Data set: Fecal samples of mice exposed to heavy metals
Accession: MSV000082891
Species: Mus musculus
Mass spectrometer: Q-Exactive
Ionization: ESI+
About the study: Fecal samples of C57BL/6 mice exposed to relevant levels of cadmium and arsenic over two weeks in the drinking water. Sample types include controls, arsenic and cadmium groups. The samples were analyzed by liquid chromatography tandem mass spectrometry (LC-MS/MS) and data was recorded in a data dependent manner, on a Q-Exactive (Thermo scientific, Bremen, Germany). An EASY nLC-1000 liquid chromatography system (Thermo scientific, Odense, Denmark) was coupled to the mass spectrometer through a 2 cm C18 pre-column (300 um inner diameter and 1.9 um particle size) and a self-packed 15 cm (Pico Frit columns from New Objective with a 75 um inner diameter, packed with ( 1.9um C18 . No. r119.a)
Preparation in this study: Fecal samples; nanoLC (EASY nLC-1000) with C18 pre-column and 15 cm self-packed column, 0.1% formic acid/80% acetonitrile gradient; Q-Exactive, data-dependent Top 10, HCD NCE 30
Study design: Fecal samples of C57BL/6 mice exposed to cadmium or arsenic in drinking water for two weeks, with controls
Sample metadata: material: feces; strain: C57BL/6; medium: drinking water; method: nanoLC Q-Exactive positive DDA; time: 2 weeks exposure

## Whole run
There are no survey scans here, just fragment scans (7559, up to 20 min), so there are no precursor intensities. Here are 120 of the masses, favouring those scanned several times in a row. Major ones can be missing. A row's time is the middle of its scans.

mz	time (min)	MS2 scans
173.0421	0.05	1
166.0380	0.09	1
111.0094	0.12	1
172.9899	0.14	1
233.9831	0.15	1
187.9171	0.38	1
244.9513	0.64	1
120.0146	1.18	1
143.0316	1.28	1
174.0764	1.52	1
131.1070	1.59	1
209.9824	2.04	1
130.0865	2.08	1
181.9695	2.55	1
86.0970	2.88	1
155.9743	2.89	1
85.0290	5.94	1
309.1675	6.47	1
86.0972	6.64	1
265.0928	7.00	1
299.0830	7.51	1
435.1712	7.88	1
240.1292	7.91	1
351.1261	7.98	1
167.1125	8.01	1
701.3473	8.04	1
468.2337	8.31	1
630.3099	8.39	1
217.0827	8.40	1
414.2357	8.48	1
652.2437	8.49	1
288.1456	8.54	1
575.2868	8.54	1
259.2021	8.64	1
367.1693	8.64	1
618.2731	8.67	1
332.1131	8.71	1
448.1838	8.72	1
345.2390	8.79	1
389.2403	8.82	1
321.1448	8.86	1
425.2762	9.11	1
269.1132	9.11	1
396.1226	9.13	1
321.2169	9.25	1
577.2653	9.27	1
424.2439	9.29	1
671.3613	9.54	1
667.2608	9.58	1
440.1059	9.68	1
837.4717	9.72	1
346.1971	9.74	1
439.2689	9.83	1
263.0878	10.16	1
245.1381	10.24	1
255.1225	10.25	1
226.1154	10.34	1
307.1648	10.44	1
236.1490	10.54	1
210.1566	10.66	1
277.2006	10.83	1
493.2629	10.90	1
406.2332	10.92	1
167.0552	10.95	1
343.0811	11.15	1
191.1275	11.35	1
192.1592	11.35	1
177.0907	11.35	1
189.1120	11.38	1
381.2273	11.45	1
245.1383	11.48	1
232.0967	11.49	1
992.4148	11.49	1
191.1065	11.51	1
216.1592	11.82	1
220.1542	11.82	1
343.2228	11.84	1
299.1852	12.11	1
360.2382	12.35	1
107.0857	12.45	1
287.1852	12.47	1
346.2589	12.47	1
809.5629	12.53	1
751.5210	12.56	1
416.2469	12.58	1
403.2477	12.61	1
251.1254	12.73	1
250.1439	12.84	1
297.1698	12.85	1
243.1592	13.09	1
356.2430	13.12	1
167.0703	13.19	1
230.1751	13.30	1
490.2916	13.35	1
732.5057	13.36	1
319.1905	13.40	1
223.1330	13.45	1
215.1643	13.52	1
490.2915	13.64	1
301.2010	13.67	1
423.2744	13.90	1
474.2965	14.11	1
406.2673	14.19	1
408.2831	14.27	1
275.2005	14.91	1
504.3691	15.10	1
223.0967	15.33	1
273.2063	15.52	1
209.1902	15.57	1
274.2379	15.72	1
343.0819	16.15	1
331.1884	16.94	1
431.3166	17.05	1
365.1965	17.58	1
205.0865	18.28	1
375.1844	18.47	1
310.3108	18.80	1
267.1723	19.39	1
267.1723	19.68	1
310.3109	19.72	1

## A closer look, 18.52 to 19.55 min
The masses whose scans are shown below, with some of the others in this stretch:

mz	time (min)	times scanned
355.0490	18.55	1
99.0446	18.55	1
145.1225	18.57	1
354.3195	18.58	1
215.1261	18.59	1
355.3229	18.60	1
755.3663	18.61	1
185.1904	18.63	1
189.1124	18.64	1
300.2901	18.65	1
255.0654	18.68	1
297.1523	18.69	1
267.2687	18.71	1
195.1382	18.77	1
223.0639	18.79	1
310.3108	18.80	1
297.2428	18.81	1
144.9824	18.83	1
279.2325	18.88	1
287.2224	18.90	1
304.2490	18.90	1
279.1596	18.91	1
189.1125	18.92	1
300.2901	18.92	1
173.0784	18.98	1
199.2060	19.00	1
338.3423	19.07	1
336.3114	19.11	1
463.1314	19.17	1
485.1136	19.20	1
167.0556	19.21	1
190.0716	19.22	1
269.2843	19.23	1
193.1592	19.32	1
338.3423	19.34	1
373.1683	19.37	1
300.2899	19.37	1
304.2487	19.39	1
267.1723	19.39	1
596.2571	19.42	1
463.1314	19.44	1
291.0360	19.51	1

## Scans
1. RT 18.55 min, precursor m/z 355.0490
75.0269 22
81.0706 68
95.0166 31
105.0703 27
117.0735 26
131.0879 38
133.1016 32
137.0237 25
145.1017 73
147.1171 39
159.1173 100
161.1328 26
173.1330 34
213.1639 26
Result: Ranked ion formulas (unconfirmed): C15H15O8S+ 0.66. If right, neutral C15H14O8S, [M+H]+. If C15H15O8S+: fragments: 159.1173 C12H15+, 145.1017 C11H13+, 137.0237 C7H5O3+, 105.0703 C8H9+, 95.0166 C2H7O2S+, 81.0706 C6H9+, 75.0269 C3H7S+.

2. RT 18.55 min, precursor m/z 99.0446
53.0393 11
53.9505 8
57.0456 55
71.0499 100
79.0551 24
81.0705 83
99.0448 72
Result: Tentative composition C5H7O2+. A better scan would help confirm this.

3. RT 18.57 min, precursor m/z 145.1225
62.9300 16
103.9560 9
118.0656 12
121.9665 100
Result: Likely formula C8H16O2 ([M+H]+, ion C8H17O2+). Some main peaks are unassigned, so the spectrum may be mixed.

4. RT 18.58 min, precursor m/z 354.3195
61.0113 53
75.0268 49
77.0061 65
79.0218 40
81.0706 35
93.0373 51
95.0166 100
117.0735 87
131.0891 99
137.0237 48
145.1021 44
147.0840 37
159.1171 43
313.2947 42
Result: Small ions: 145.1021 C11H13+, 81.0706 C6H9+.

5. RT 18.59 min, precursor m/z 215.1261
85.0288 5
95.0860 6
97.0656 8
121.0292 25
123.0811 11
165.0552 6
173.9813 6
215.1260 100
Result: No confident match or formula.

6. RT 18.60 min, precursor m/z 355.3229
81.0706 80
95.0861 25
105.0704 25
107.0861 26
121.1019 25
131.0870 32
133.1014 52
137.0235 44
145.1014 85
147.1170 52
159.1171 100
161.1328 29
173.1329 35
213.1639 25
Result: Small ions: 147.1170 C11H15+, 145.1014 C11H13+, 133.1014 C10H13+, 131.0870 C10H11+, 121.1019 C9H13+, 107.0861 C8H11+, 105.0704 C8H9+, 95.0861 C7H11+, 81.0706 C6H9+. Ranked ion formulas (unconfirmed): C22H43O3+ 0.43.

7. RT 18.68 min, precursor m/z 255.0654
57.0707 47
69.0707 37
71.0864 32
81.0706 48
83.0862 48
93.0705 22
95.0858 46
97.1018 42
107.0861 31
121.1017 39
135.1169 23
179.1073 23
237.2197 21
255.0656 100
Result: Small ions: 97.1018 C7H13+, 93.0705 C7H9+, 83.0862 C6H11+, 81.0706 C6H9+, 71.0864 C5H11+, 69.0707 C5H9+, 57.0707 C4H9+.

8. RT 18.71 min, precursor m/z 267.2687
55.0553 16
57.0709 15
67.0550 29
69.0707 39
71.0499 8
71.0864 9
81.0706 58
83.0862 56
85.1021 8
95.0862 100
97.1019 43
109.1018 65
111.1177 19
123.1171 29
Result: A weak lead: FOH 18:2, C18H34O, [M+H]+. Estimated probability 0.53.
Peak formulas, by exact mass:
- 123.1171 = C9H15+
- 111.1177 = C8H15+
- 109.1018 = C8H13+
- 97.1019 = C7H13+
- 95.0862 = C7H11+
- 85.1021 = C6H13+
- 83.0862 = C6H11+
- 81.0706 = C6H9+
- 71.0864 = C5H11+
- 71.0499 = C4H7O+
- 69.0707 = C5H9+
- 67.0550 = C5H7+
- 57.0709 = C4H9+
- 55.0553 = C4H7+

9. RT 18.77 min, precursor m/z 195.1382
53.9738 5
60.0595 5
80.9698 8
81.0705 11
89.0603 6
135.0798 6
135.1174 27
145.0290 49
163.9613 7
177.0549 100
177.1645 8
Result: Likely formula C12H18O2 ([M+H]+, ion C12H19O2+). Some main peaks are unassigned, so the spectrum may be mixed.

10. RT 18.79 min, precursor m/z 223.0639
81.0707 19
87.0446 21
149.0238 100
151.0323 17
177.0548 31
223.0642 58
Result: Reads as calcium adduct ion (CaC10H15O3+). A better scan would help confirm this. Estimated probability 0.78.

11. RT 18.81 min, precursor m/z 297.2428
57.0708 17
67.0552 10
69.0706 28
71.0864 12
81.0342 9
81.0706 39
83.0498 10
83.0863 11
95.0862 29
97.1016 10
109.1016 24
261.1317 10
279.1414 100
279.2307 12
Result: Composition C18H33O3+; not identified further. Estimated probability 0.99.
Peak formulas, by exact mass:
- 109.1016 = C8H13+
- 97.1016 = C7H13+
- 95.0862 = C7H11+
- 83.0863 = C6H11+
- 83.0498 = C5H7O+
- 81.0706 = C6H9+
- 81.0342 = C5H5O+
- 71.0864 = C5H11+
- 69.0706 = C5H9+
- 67.0552 = C5H7+
- 57.0708 = C4H9+

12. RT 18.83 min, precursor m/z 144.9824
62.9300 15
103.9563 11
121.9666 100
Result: Reads as inorganic or metal-containing ion. A better scan would help confirm this. Estimated probability 0.77.

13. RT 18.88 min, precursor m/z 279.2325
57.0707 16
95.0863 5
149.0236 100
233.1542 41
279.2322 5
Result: Composition C18H31O2+; not identified further. A better scan would help confirm this. Some main peaks are unassigned, so the spectrum may be mixed.

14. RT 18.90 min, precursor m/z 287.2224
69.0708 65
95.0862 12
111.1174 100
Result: [M+H]+ of C16H30O4; best candidate, uncertain: 2,2,4-Trimethyl-1,3-pentadienol diisobutyrate, CC(C)C(=O)OCC(C)(C)C(OC(=O)C(C)C)C(C)C. Estimated probability 0.57.
Structure candidates for C16H30O4 [M+H]+, most likely first:
- 2,2,4-Trimethyl-1,3-pentadienol diisobutyrate, CC(C)C(=O)OCC(C)(C)C(OC(=O)C(C)C)C(C)C: 0.57
- other: 0.43
Peak formulas, by exact mass:
- 111.1174 = C8H15+
- 95.0862 = C7H11+
- 69.0708 = C5H9+

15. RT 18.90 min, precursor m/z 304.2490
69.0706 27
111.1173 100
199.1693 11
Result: Comes out with scan 14, and together they fit one molecule, C16H30O4, as [M+H]+ there and [M+NH4]+ here. Likely 2,2,4-Trimethyl-1,3-pentadienol diisobutyrate, CC(C)C(=O)OCC(C)(C)C(OC(=O)C(C)C)C(C)C (C16H30O4, [M+NH4]+). Estimated probability 0.90.
Structure candidates for C16H30O4 [M+NH4]+, most likely first:
- 2,2,4-Trimethyl-1,3-pentadienol diisobutyrate, CC(C)C(=O)OCC(C)(C)C(OC(=O)C(C)C)C(C)C: 0.90
- other: 0.10
Peak formulas, by exact mass:
- 199.1693 = C12H23O2+
- 111.1173 = C8H15+
- 69.0706 = C5H9+

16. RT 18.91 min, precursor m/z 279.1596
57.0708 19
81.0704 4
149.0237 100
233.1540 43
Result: [M+H]+ of C16H22O4; a weak lead is Dibutyl phthalate, CCCCOC(=O)c1ccccc1C(=O)OCCCC or something close to it. Estimated probability 0.61.
Peak formulas, by exact mass:
- 233.1540 = C15H21O2+ loss of CH2O2
- 149.0237 = C8H5O3+
- 81.0704 = C6H9+
- 57.0708 = C4H9+

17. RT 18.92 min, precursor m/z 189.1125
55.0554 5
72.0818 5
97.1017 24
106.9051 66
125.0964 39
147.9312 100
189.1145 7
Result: Likely formula C9H16O4 ([M+H]+, ion C9H17O4+). Some main peaks are unassigned, so the spectrum may be mixed.

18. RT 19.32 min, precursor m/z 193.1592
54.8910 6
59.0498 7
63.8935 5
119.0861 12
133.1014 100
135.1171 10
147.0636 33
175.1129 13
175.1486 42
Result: Likely formula C13H20O ([M+H]+, ion C13H21O+). Estimated probability 0.71.
Peak formulas, by exact mass:
- 175.1486 = C13H19+ loss of H2O
- 135.1171 = C10H15+ loss of C3H6O
- 133.1014 = C10H13+ loss of C3H8O
- 119.0861 = C9H11+ loss of C4H10O
- 59.0498 = C3H7O+

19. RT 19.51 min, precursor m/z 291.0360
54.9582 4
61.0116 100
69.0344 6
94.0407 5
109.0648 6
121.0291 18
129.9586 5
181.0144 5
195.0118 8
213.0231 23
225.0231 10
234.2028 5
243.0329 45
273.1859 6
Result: Neutral losses: CH4S to 243.0329. Ranked ion formulas (unconfirmed): C11H15O5S2+ 0.79. If right, neutral C11H14O5S2, [M+H]+. If C11H15O5S2+: assigned ions: 243.0329 C10H11O5S+, 225.0231 C10H9O4S+, 213.0231 C9H9O4S+, 195.0118 C9H7O3S+, 121.0291 C7H5O2+, 109.0648 C7H9O+, 69.0344 C4H5O+, 61.0116 C2H5S+.

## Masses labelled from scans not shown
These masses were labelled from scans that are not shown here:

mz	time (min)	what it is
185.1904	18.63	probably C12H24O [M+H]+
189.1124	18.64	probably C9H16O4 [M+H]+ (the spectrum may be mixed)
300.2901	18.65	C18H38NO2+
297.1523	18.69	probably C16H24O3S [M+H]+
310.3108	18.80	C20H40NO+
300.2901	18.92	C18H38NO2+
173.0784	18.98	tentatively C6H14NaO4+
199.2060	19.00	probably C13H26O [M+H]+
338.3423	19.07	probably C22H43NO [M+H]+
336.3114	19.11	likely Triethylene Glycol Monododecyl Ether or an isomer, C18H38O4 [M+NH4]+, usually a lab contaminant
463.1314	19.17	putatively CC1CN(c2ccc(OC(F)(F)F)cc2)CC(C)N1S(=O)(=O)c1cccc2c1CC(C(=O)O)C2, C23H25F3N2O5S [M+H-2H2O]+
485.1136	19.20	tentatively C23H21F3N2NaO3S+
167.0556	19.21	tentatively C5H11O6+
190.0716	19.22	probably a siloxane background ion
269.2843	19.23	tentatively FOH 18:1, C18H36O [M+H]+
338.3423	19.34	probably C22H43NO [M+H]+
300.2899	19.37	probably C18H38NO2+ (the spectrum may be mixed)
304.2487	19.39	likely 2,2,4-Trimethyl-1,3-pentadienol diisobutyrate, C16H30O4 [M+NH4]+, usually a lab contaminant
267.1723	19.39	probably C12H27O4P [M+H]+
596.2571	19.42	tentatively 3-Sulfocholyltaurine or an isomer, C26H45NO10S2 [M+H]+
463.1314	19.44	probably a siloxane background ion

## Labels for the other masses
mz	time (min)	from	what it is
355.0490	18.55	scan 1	no label
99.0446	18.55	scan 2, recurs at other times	tentatively C5H7O2+ (perhaps background, or a peak's tail)
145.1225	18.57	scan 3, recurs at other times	probably C8H16O2 [M+H]+ (the spectrum may be mixed) (perhaps background, or a peak's tail)
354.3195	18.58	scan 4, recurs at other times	no label (perhaps background, or a peak's tail)
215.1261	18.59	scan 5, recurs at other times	no label (perhaps background, or a peak's tail)
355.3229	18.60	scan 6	no label
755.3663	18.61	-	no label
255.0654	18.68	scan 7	no label
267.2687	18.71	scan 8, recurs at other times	tentatively FOH 18:2, C18H34O [M+H]+ (perhaps background, or a peak's tail)
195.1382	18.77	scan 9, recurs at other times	probably C12H18O2 [M+H]+ (the spectrum may be mixed) (perhaps background, or a peak's tail)
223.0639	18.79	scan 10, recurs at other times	probably a calcium adduct ion (perhaps background, or a peak's tail)
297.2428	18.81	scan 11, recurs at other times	C18H33O3+ (perhaps background, or a peak's tail)
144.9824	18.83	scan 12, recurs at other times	probably an inorganic or metal-containing ion (perhaps background, or a peak's tail)
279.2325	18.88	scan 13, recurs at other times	probably C18H31O2+ (the spectrum may be mixed) (perhaps background, or a peak's tail)
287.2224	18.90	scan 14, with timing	probably [M+H]+ of the molecule that gives 304.2490 (C16H30O4), usually a lab contaminant
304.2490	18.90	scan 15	likely 2,2,4-Trimethyl-1,3-pentadienol diisobutyrate, C16H30O4 [M+NH4]+, usually a lab contaminant
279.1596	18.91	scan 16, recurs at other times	tentatively Dibutyl phthalate or an isomer, C16H22O4 [M+H]+, usually a lab contaminant (perhaps background, or a peak's tail)
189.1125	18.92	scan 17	probably C9H16O4 [M+H]+ (the spectrum may be mixed)
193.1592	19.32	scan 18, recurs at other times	probably C13H20O [M+H]+ (perhaps background, or a peak's tail)
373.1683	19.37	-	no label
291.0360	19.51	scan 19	no label

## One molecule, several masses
- At 18.90 min, 2 masses probably come from one molecule, likely 2,2,4-Trimethyl-1,3-pentadienol diisobutyrate (C16H30O4), usually a lab contaminant: 304.2490 [M+NH4]+ and 287.2224 [M+H]+.